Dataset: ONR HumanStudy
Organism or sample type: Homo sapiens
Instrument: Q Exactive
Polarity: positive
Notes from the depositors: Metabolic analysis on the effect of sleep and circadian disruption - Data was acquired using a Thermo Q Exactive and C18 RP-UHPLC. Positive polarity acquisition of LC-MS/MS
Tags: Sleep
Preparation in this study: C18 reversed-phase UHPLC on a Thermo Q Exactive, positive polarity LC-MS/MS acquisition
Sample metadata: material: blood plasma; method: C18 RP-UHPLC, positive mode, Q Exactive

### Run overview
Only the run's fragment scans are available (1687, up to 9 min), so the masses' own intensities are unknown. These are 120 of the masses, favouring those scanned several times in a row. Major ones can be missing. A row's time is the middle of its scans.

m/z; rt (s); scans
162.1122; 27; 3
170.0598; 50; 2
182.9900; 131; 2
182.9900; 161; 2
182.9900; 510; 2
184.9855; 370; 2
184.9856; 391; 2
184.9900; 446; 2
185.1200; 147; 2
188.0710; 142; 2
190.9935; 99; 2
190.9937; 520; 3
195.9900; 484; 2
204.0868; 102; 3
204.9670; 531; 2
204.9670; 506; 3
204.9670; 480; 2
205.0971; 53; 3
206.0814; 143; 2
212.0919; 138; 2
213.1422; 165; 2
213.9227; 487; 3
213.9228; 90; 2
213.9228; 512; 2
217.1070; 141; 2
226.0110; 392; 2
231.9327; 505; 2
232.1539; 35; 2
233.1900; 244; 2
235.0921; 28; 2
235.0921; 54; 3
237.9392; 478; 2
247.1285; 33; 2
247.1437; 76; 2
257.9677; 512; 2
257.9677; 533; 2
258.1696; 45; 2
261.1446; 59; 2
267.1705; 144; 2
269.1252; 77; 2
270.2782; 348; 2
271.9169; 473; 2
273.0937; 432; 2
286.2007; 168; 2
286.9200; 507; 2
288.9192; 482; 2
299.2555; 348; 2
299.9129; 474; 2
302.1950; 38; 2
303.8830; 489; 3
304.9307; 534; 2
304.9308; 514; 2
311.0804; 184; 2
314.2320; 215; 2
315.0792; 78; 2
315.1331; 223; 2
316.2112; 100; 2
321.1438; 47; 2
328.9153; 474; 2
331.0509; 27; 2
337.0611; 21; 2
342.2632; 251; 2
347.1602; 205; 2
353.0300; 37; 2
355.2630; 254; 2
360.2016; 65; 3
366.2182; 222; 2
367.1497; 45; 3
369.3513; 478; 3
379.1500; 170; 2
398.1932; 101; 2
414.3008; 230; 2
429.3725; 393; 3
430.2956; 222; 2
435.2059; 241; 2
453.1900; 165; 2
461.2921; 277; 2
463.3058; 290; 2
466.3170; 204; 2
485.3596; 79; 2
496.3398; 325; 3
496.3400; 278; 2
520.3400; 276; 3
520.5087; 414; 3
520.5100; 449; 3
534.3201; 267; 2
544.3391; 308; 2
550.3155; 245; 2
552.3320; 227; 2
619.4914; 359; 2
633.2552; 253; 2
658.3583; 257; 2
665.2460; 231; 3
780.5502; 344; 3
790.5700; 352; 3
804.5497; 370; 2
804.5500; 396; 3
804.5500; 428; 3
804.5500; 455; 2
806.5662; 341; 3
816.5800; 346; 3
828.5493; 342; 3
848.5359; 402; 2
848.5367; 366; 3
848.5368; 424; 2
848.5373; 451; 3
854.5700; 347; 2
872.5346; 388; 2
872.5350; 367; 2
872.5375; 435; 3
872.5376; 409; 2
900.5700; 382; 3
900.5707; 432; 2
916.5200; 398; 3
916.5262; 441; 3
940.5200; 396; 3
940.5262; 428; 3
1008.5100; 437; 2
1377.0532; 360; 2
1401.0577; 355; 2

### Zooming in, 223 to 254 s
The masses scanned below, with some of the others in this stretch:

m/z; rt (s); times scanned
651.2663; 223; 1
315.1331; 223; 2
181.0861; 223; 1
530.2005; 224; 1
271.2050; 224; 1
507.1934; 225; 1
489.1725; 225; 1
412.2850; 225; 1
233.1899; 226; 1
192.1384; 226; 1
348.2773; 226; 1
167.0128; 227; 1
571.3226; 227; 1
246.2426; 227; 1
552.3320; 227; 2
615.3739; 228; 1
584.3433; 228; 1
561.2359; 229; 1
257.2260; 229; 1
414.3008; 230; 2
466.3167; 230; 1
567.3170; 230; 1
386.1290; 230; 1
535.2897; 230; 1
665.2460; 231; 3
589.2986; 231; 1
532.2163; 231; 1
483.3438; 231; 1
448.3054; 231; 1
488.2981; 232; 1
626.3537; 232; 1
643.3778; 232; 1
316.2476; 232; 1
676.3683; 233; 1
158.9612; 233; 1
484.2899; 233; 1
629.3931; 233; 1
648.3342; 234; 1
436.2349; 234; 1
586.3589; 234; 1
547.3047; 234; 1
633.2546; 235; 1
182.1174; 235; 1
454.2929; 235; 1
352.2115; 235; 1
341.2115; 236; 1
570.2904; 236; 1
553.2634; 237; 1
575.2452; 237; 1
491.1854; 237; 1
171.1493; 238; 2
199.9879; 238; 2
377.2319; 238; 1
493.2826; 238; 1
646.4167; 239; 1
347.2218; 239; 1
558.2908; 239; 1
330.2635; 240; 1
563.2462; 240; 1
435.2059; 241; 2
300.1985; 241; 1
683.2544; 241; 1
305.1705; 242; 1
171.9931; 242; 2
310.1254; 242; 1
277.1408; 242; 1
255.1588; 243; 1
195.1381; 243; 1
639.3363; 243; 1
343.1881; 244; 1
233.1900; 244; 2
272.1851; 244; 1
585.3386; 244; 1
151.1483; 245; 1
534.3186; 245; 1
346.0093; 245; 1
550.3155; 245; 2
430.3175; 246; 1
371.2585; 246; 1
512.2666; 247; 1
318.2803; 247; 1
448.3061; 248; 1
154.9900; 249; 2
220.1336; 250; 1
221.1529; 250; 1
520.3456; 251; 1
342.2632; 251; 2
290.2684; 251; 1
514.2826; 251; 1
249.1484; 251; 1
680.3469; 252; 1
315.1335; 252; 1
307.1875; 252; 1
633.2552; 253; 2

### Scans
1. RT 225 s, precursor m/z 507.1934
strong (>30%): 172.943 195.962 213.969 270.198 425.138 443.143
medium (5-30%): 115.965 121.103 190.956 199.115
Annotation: No annotation.

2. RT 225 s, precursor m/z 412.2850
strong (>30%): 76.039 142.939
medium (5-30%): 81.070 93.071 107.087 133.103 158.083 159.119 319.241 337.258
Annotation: Best ion formula, uncertain: C26H38NO3+. Some main peaks are unassigned, so the spectrum may be mixed.

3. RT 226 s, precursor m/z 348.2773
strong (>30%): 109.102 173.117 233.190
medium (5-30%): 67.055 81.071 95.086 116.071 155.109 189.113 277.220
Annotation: Fragments with one fitting formula: 116.071 C5H10NO2+, 95.086 C7H11+, 81.071 C6H9+, 67.055 C5H7+.

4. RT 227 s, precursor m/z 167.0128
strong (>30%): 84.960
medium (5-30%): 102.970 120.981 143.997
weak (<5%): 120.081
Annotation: Reads as inorganic or metal-containing ion.

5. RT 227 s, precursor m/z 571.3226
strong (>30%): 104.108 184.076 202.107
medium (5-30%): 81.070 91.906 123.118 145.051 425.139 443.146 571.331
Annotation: Candidate ion formulas, none certain: C28H47N2O10+ 0.10. Fragments with one fitting formula: 123.118 C9H15+, 104.108 C5H14NO+, 81.070 C6H9+. Possible markers: 104.108 (choline).

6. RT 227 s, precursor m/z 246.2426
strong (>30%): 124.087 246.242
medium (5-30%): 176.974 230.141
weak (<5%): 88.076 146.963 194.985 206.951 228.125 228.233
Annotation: Best ion formula, uncertain: C14H32NO2+.

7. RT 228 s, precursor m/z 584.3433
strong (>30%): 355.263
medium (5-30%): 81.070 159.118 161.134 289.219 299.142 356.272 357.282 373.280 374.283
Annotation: Likely formula C30H46O10 ([M+NH4]+, ion C30H50NO10+). Likely class: Steroids and steroid derivatives.
Annotated peaks:
- 81.070 C6H9+
- 299.142 C22H19O+
- 355.263 C24H35O2+
- 356.272 C24H36O2+•

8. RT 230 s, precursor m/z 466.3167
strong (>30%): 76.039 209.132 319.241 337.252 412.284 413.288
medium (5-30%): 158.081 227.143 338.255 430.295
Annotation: C26H43NO6, seen as [M+H]+. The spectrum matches glycocholic acid, C1(O)CCC2(C)C(C1)CC(O)C1C2CC(O)C2(C)C(C(C)CCC(=O)NCC(=O)O)CCC12 (MSI level 2). Belongs to Steroids and steroid derivatives.
Annotated peaks:
- 76.039 C2H6NO2+
- 158.081 C7H12NO3+ (*C(C)CCC(=O)NCC(=O)O)
- 209.132 C16H17+
- 227.143 C16H19O+
- 319.241 C24H31+
- 337.252 C24H33O+
- 412.284 C26H38NO3+
- 430.295 C26H40NO4+

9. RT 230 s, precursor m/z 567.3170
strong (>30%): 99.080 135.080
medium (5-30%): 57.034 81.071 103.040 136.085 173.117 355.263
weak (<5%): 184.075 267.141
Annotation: Best ion formula, uncertain: C30H47O10+. This ion alone may not settle the call.
Annotated peaks:
- 57.034 C3H5O+
- 81.071 C6H9+
- 99.080 C6H11O+
- 103.040 C4H7O3+
- 135.080 C9H11O+
- 173.117 C9H17O3+
- 355.263 C24H35O2+

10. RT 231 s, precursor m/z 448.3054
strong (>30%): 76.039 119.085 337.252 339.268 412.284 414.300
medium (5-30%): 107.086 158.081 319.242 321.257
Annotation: Elutes with scan 8, and the two masses fit one molecule, C26H43NO6, as [M+H]+ there and [M+H-H2O]+ here. That would make the ion C26H42NO5+.
Annotated peaks:
- 76.039 C2H6NO2+
- 107.086 C8H11+
- 119.085 C9H11+
- 158.081 C7H12NO3+
- 319.242 C24H31+
- 321.257 C24H33+
- 337.252 C24H33O+
- 339.268 C24H35O+
- 412.284 C26H38NO3+

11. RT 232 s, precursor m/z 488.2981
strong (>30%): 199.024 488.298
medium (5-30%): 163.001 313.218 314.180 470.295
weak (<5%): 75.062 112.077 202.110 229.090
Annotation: Appears at about the same time as scan 8, and together they fit one molecule, C26H43NO6, as [M+H]+ there and [M+Na]+ here. [M+Na]+ of C26H43NO6; a weak lead is glycocholic acid, CC(CCC(=O)NCC(=O)O)C1CCC2C3C(O)CC4CC(O)CCC4(C)C3CC(O)C12C or something close to it. Likely class: Steroids and steroid derivatives. A better scan would help confirm this.
Annotated peaks:
- 163.001 C6H4NaO4+
- 199.024 C8H7O6+
- 313.218 C21H29O2+
- 488.298 precursor

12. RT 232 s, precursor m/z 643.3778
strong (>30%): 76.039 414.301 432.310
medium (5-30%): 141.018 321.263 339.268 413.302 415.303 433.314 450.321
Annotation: [M+NH4]+ of C32H51NO11; a weak lead is Glycochenodeoxycholic acid 3-glucuronide, CC(CCC(=O)NCC(=O)O)C1CCC2C3C(O)CC4CC(OC5OC(C(=O)O)C(O)C(O)C5O)CCC4(C)C3CCC12C or something close to it. Likely class: Steroids and steroid derivatives.
Possible structures for C32H51NO11 [M+NH4]+ (probability):
- Glycochenodeoxycholic acid 3-glucuronide, CC(CCC(=O)NCC(=O)O)C1CCC2C3C(O)CC4CC(OC5OC(C(=O)O)C(O)C(O)C5O)CCC4(C)C3CCC12C 0.33
- other 0.67
Annotated peaks:
- 76.039 C2H6NO2+
- 141.018 C6H5O4+
- 321.263 C17H37O5+
- 339.268 C24H35O+
- 413.302 C22H41N2O5+
- 414.301 C26H40NO3+
- 432.310 C26H42NO4+
- 450.321 C26H44NO5+

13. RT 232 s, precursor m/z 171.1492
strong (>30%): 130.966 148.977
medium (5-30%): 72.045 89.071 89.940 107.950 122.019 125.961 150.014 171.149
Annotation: Best ion formula, uncertain: C9H19N2O+. Some main peaks are unassigned, so the spectrum may be mixed.

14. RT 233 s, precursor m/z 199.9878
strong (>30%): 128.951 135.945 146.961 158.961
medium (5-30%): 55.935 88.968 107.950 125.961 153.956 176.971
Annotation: Reads as inorganic or metal-containing ion.

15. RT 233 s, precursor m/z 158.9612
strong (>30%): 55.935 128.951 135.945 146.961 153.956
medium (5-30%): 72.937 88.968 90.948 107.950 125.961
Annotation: Reads as inorganic or metal-containing ion.

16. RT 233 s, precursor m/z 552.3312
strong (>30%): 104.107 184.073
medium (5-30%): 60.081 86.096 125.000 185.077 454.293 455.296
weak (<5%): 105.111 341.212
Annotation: Tentatively the lipid LPC 18:2;O2 (C26H50NO9P, [M+H]+).
Annotated peaks:
- 60.081 C3H10N+
- 86.096 C5H12N+
- 104.107 C5H14NO+
- 125.000 C2H6O4P+
- 184.073 C5H15NO4P+
- 454.293 C21H45NO7P+

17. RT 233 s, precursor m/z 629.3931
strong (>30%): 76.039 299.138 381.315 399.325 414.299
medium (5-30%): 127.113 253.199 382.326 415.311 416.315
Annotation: Best ion formula, uncertain: C33H57O11+. A better scan would help confirm this.

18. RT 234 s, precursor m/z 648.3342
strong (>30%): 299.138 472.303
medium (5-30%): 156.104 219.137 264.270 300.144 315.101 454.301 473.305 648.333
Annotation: Appears at about the same time as scan 12, and together they fit one molecule, C32H51NO11, as [M+NH4]+ there and [M+Na]+ here. So this ion is probably C32H51NNaO11+.
Possible structures for C32H51NO11 [M+Na]+ (probability):
- Glycochenodeoxycholic acid 3-glucuronide, CC(CCC(=O)NCC(=O)O)C1CCC2C3C(O)CC4CC(OC5OC(C(=O)O)C(O)C(O)C5O)CCC4(C)C3CCC12C 0.11
- CC(CCC(=O)NCC(=O)O)C1CCC2C3CCC4CC(OC5OC(C(=O)O)C(O)C(O)C5O)CCC4(C)C3CC(O)C12C (in silico) 0.08
- other 0.81
Annotated peaks:
- 299.138 C14H21NO6+•
- 300.144 C14H22NO6+
- 315.101 C21H15O3+
- 454.301 C21H44NO9+
- 472.303 C26H43NNaO5+
- 648.333 precursor

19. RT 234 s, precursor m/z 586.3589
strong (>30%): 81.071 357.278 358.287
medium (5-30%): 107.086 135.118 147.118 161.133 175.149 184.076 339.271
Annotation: [M+NH4]+ of C30H48O10; a weak lead is hyodeoxycholate 6-O-(beta-glucuronate), CC(CCC(=O)O)C1CCC2C3CC(OC4OC(C(=O)O)C(O)C(O)C4O)C4CC(O)CCC4(C)C3CCC12C or something close to it.
Possible structures for C30H48O10 [M+NH4]+ (probability):
- hyodeoxycholate 6-O-(beta-glucuronate), CC(CCC(=O)O)C1CCC2C3CC(OC4OC(C(=O)O)C(O)C(O)C4O)C4CC(O)CCC4(C)C3CCC12C 0.24
- chenodeoxycholoyl-24-O-(beta-glucuronate), CC(CCC(=O)OC1OC(C(=O)O)C(O)C(O)C1O)C1CCC2C3C(O)CC4CC(O)CCC4(C)C3CCC12C 0.10
- hyodeoxycholoyl-24-O-(beta-glucuronate), CC(CCC(=O)OC1OC(C(=O)O)C(O)C(O)C1O)C1CCC2C3CC(O)C4CC(O)CCC4(C)C3CCC12C 0.06
- deoxycholic acid 3-glucuronide, CC(CCC(=O)O)C1CCC2C3CCC4CC(OC5OC(C(=O)O)C(O)C(O)C5O)CCC4(C)C3CC(O)C12C 0.06
- other 0.54
Annotated peaks:
- 81.071 C6H9+
- 107.086 C8H11+
- 161.133 C12H17+
- 184.076 C12H10NO+
- 357.278 C24H37O2+
- 358.287 C24H38O2+•

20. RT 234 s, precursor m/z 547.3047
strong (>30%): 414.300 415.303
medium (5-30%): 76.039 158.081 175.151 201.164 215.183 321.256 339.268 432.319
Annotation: [M+NH4]+ of C26H43NO8S; a weak lead is CC(CCC(=O)NCC(=O)O)C1CCC2C3C(O)CC4CC(OS(=O)(=O)O)CCC4(C)C3CCC12C or something close to it. Likely class: Steroids and steroid derivatives.
Possible structures for C26H43NO8S [M+NH4]+ (probability):
- CC(CCC(=O)NCC(=O)O)C1CCC2C3C(O)CC4CC(OS(=O)(=O)O)CCC4(C)C3CCC12C 0.21
- glycodeoxycholic acid 3-sulfate, CC(CCC(=O)NCC(=O)O)C1CCC2C3CCC4CC(OS(=O)(=O)O)CCC4(C)C3CC(O)C12C 0.05
- glycochenodeoxycholic acid 7-sulfate, CC(CCC(=O)NCC(=O)O)C1CCC2C3C(OS(=O)(=O)O)CC4CC(O)CCC4(C)C3CCC12C 0.03
- other 0.71
Annotated peaks:
- 76.039 C2H6NO2+
- 158.081 C7H12NO3+
- 175.151 C10H23S+
- 201.164 C15H21+
- 215.183 C13H27S+
- 339.268 C24H35O+

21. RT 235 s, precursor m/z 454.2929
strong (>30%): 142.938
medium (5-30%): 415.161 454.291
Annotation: Best ion formula, uncertain: C26H41NNaO4+. This ion alone may not settle the call. Some main peaks are unassigned, so the spectrum may be mixed.

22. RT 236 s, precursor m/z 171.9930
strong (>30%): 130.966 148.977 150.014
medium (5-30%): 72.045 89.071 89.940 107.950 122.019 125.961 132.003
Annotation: Reads as inorganic or metal-containing ion.

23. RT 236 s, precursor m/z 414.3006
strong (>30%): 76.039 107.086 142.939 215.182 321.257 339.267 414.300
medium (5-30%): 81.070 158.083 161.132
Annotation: Composition C26H40NO3+; not identified further.
Annotated peaks:
- 76.039 C2H6NO2+
- 81.070 C6H9+
- 107.086 C8H11+
- 161.132 C12H17+
- 321.257 C24H33+
- 339.267 C24H35O+
- 414.300 precursor

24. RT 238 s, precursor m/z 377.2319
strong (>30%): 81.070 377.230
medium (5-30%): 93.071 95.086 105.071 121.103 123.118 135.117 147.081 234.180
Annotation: Fragments with one fitting formula: 135.117 C10H15+, 105.071 C8H9+, 95.086 C7H11+, 93.071 C7H9+, 81.070 C6H9+.

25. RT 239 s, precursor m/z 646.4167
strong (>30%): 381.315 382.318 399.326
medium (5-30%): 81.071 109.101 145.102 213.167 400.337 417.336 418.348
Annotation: Likely formula C33H56O11 ([M+NH4]+, ion C33H60NO11+).

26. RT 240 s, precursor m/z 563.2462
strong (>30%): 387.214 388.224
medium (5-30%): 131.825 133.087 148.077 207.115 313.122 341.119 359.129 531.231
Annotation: Best ion formula, uncertain: C27H40NaO11+.
Annotated peaks:
- 341.119 C14H22NaO8+
- 359.129 C14H24NaO9+
- 387.214 C21H32NaO5+

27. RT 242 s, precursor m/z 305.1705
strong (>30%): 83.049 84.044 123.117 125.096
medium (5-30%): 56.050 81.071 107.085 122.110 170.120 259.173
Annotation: Candidate ion formulas, none certain: C13H25N2O6+ 0.37. Fragments with one fitting formula: 123.117 C9H15+, 107.085 C8H11+, 84.044 C4H6NO+, 81.071 C6H9+, 56.050 C3H6N+. Possible markers: 84.044 (glutamate or glutamine fragment).

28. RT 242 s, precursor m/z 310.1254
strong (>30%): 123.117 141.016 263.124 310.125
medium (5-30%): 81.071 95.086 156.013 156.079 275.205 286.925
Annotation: Best ion formula, uncertain: C13H21NNaO6+.
Annotated peaks:
- 81.071 C6H9+
- 95.086 C7H11+
- 123.117 C9H15+
- 141.016 C4H6NaO4+
- 156.079 C9H11NNa+
- 310.125 precursor

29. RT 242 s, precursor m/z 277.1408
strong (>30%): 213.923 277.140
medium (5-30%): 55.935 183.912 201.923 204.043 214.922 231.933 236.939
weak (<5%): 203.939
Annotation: Composition C14H22NaO4+; not identified further. This ion alone may not settle the call.

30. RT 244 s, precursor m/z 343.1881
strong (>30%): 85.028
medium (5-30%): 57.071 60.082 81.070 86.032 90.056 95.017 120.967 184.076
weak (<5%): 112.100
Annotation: Best ion formula, uncertain: C21H27O4+. This spectrum alone may not be enough to confirm it.
Possible structures for C21H26O4 [M+H]+ (probability):
- Septeremophilane F, CCC(C)C=CC=CC(=O)OC1C=CC2=CC(=O)C(O)=CC2(C)C1C 0.35
- other 0.65
Annotated peaks:
- 57.071 C4H9+
- 81.070 C6H9+
- 85.028 C4H5O2+

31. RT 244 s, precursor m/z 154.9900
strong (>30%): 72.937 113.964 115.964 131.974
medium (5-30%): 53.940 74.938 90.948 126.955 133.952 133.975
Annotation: Reads as inorganic or metal-containing ion.

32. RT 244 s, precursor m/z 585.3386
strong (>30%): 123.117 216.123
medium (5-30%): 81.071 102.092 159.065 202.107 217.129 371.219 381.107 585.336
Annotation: Best ion formula, uncertain: C29H49N2O10+.
Annotated peaks:
- 81.071 C6H9+
- 102.092 C5H12NO+
- 123.117 C9H15+
- 159.065 C7H11O4+
- 202.107 C9H16NO4+
- 216.123 C10H18NO4+
- 371.219 C18H31N2O6+
- 585.336 precursor

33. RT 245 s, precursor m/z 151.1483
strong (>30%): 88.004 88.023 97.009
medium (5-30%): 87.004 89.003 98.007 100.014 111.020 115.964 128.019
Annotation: Best ion formula, uncertain: C11H19+. This spectrum alone may not be enough to confirm it. Some main peaks are unassigned, so the spectrum may be mixed.

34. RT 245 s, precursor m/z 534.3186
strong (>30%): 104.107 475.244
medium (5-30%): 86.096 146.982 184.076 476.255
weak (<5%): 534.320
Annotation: Tentatively the lipid LPC 16:0;O (C24H50NO8P, [M+Na]+).
Annotated peaks:
- 86.096 C5H12N+
- 104.107 C5H14NO+
- 146.982 C2H5NaO4P+
- 184.076 C12H10NO+
- 475.244 C21H41NaO8P+
- 534.320 precursor

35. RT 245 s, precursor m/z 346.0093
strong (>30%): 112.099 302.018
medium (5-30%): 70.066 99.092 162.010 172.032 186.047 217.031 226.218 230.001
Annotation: Losses from the precursor: CO2 to 302.018. Fragments with one fitting formula: 99.092 C5H11N2+, 70.066 C4H8N+. Possible markers: 70.066 (proline immonium).

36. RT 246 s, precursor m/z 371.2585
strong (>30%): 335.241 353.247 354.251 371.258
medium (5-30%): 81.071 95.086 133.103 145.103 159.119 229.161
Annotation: Composition C24H35O3+; not identified further. A better scan would help confirm this.

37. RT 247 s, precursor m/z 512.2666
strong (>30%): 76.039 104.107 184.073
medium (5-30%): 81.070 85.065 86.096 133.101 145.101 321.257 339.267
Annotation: Fragments with one fitting formula: 145.101 C11H13+, 133.101 C10H13+, 104.107 C5H14NO+, 86.096 C5H12N+, 81.070 C6H9+, 76.039 C2H6NO2+. Possible markers: 104.107 (choline).

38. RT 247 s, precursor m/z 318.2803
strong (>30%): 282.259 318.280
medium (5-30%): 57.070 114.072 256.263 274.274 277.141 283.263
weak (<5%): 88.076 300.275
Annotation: Losses from the precursor: 2 H2O to 282.259. Fragments with one fitting formula: 88.076 C4H10NO+, 57.070 C4H9+.

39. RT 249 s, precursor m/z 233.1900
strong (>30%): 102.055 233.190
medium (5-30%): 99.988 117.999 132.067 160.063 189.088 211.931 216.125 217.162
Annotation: Unknown.

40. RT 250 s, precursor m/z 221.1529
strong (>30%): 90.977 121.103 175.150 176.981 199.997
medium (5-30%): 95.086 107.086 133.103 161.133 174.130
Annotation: Composition C14H21O2+; not identified further. A better scan would help confirm this. Some main peaks are unassigned, so the spectrum may be mixed.

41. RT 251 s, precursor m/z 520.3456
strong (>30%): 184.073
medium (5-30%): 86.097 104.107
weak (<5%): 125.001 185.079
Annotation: Fragments with one fitting formula: 104.107 C5H14NO+, 86.097 C5H12N+. Possible markers: 104.107 (choline).

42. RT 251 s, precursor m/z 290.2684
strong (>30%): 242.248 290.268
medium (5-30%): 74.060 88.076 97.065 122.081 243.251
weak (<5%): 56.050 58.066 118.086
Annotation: Likely formula C16H35NO3 ([M+H]+, ion C16H36NO3+).
Possible structures for C16H35NO3 [M+H]+ (probability):
- N,N-bis(2-hydroxyethyl)dodecan-1-amine oxide, CCCCCCCCCCCC[N+]([O-])(CCO)CCO 0.49
- other 0.51
Annotated peaks:
- 56.050 C3H6N+
- 58.066 C3H8N+
- 74.060 C3H8NO+
- 88.076 C4H10NO+
- 97.065 C6H9O+
- 118.086 C5H12NO2+
- 122.081 C4H12NO3+
- 242.248 C15H32NO+
- 290.268 precursor

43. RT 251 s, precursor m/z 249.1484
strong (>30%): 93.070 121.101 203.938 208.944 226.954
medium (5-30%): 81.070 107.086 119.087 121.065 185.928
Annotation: Composition C15H21O3+; not identified further. A better scan would help confirm this. Some main peaks are unassigned, so the spectrum may be mixed.

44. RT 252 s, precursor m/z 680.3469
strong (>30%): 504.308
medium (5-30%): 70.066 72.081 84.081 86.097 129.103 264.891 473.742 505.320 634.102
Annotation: Fragments with one fitting formula: 86.097 C5H12N+, 84.081 C5H10N+, 72.081 C4H10N+, 70.066 C4H8N+.

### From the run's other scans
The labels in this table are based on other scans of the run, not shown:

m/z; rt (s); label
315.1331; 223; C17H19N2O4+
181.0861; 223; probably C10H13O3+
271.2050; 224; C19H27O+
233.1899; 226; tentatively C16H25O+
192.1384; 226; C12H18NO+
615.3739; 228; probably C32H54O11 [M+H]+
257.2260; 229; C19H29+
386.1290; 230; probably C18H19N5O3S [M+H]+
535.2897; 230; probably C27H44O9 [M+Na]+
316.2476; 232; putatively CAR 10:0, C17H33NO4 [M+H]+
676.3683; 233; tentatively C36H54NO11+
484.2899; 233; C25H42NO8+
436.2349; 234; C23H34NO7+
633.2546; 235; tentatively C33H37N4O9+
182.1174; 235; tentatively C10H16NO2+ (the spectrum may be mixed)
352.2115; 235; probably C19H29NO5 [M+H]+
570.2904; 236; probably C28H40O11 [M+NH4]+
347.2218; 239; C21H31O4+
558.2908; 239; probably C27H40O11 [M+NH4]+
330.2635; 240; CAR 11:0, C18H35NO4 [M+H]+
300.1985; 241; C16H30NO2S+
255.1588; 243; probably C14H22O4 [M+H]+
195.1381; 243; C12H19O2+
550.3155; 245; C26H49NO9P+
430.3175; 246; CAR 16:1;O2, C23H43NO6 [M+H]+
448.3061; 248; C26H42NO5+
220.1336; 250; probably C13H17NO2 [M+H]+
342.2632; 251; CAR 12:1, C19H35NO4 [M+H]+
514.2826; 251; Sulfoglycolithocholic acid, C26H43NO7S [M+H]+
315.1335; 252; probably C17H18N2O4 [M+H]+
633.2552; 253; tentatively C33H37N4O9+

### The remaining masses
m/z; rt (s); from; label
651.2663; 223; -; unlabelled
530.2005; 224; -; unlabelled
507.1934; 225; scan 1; unlabelled
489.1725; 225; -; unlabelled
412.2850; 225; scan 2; tentatively C26H38NO3+ (the spectrum may be mixed)
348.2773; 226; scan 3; unlabelled
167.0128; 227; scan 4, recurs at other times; probably an inorganic or metal-containing ion (perhaps background, or a peak's tail)
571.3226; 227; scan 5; unlabelled
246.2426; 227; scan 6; tentatively C14H32NO2+
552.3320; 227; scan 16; tentatively LPC 18:2;O2, C26H50NO9P [M+H]+
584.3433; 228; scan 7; probably C30H46O10 [M+NH4]+
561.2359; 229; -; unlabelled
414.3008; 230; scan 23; C26H40NO3+
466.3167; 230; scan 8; putatively glycocholic acid, C26H43NO6 [M+H]+
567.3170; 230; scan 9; tentatively C30H47O10+
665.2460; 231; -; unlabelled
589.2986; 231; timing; probably [M+Na]+ of the molecule that gives 584.3433 (C30H46O10)
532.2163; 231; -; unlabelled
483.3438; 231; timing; probably [M+NH4]+ of the molecule that gives 466.3167 (putatively glycocholic acid)
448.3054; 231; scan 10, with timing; probably [M+H-H2O]+ of the molecule that gives 466.3167 (putatively glycocholic acid)
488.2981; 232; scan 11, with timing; probably [M+Na]+ of the molecule that gives 466.3167 (putatively glycocholic acid)
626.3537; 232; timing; probably [M+H]+ of the molecule that gives 643.3778 (tentatively Glycochenodeoxycholic acid 3-glucuronide or an isomer)
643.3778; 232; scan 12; tentatively Glycochenodeoxycholic acid 3-glucuronide or an isomer, C32H51NO11 [M+NH4]+
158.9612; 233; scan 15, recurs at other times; probably an inorganic or metal-containing ion (perhaps background, or a peak's tail)
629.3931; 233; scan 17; tentatively C33H57O11+
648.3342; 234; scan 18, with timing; probably [M+Na]+ of the molecule that gives 643.3778 (tentatively Glycochenodeoxycholic acid 3-glucuronide or an isomer)
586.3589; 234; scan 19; tentatively hyodeoxycholate 6-O-(beta-glucuronate) or an isomer, C30H48O10 [M+NH4]+
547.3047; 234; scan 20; tentatively CC(CCC(=O)NCC(=O)O)C1CCC2C3C(O)CC4CC(OS(=O)(=O)O)CCC4(C)C3CCC12C or an isomer, C26H43NO8S [M+NH4]+
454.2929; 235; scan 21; tentatively C26H41NNaO4+ (the spectrum may be mixed)
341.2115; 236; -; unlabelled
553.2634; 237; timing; probably [M+H]+ of the molecule that gives 570.2904 (C28H40O11)
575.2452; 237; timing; probably [M+Na]+ of the molecule that gives 570.2904 (C28H40O11)
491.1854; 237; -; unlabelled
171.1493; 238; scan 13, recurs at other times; tentatively C9H19N2O+ (the spectrum may be mixed) (perhaps background, or a peak's tail)
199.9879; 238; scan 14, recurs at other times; probably an inorganic or metal-containing ion (perhaps background, or a peak's tail)
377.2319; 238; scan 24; unlabelled
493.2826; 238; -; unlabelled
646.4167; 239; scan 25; probably C33H56O11 [M+NH4]+
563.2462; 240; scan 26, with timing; probably [M+Na]+ of the molecule that gives 558.2908 (C27H40O11)
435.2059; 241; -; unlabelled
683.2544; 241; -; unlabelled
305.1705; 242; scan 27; unlabelled
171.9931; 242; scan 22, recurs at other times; probably an inorganic or metal-containing ion (perhaps background, or a peak's tail)
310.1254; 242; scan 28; tentatively C13H21NNaO6+
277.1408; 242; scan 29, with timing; probably [M+Na]+ of the molecule that gives 255.1588 (C14H22O4)
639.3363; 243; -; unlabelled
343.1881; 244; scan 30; tentatively C21H27O4+
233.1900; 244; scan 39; unlabelled
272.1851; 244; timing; probably [M+NH4]+ of the molecule that gives 255.1588 (C14H22O4)
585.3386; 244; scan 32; tentatively C29H49N2O10+
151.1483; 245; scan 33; tentatively C11H19+ (the spectrum may be mixed)
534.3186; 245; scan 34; tentatively LPC 16:0;O, C24H50NO8P [M+Na]+
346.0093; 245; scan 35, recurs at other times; unlabelled (perhaps background, or a peak's tail)
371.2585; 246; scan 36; probably C24H35O3+
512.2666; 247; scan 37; unlabelled
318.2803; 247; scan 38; unlabelled
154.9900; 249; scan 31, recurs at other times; probably an inorganic or metal-containing ion (perhaps background, or a peak's tail)
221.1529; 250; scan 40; probably C14H21O2+ (the spectrum may be mixed)
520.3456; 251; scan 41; unlabelled
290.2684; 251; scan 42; probably C16H35NO3 [M+H]+
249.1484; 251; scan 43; probably C15H21O3+ (the spectrum may be mixed)
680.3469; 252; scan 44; unlabelled
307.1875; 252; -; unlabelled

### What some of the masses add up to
- At 228 s, 2 masses probably come from one molecule, C30H46O10: 584.3433 [M+NH4]+ and 589.2986 [M+Na]+.
- At 230 s, 4 masses probably come from one molecule, putatively glycocholic acid (C26H43NO6): 466.3167 [M+H]+, 488.2981 [M+Na]+, 483.3438 [M+NH4]+ and 448.3054 [M+H-H2O]+.
- At 232 s, 3 masses probably come from one molecule, tentatively Glycochenodeoxycholic acid 3-glucuronide or an isomer (C32H51NO11): 643.3778 [M+NH4]+, 626.3537 [M+H]+ and 648.3342 [M+Na]+.
- At 236 s, 3 masses probably come from one molecule, C28H40O11: 570.2904 [M+NH4]+, 553.2634 [M+H]+ and 575.2452 [M+Na]+.
- At 239 s, 2 masses probably come from one molecule, C27H40O11: 558.2908 [M+NH4]+ and 563.2462 [M+Na]+.
- At 243 s, 3 masses probably come from one molecule, C14H22O4: 255.1588 [M+H]+, 277.1408 [M+Na]+ and 272.1851 [M+NH4]+.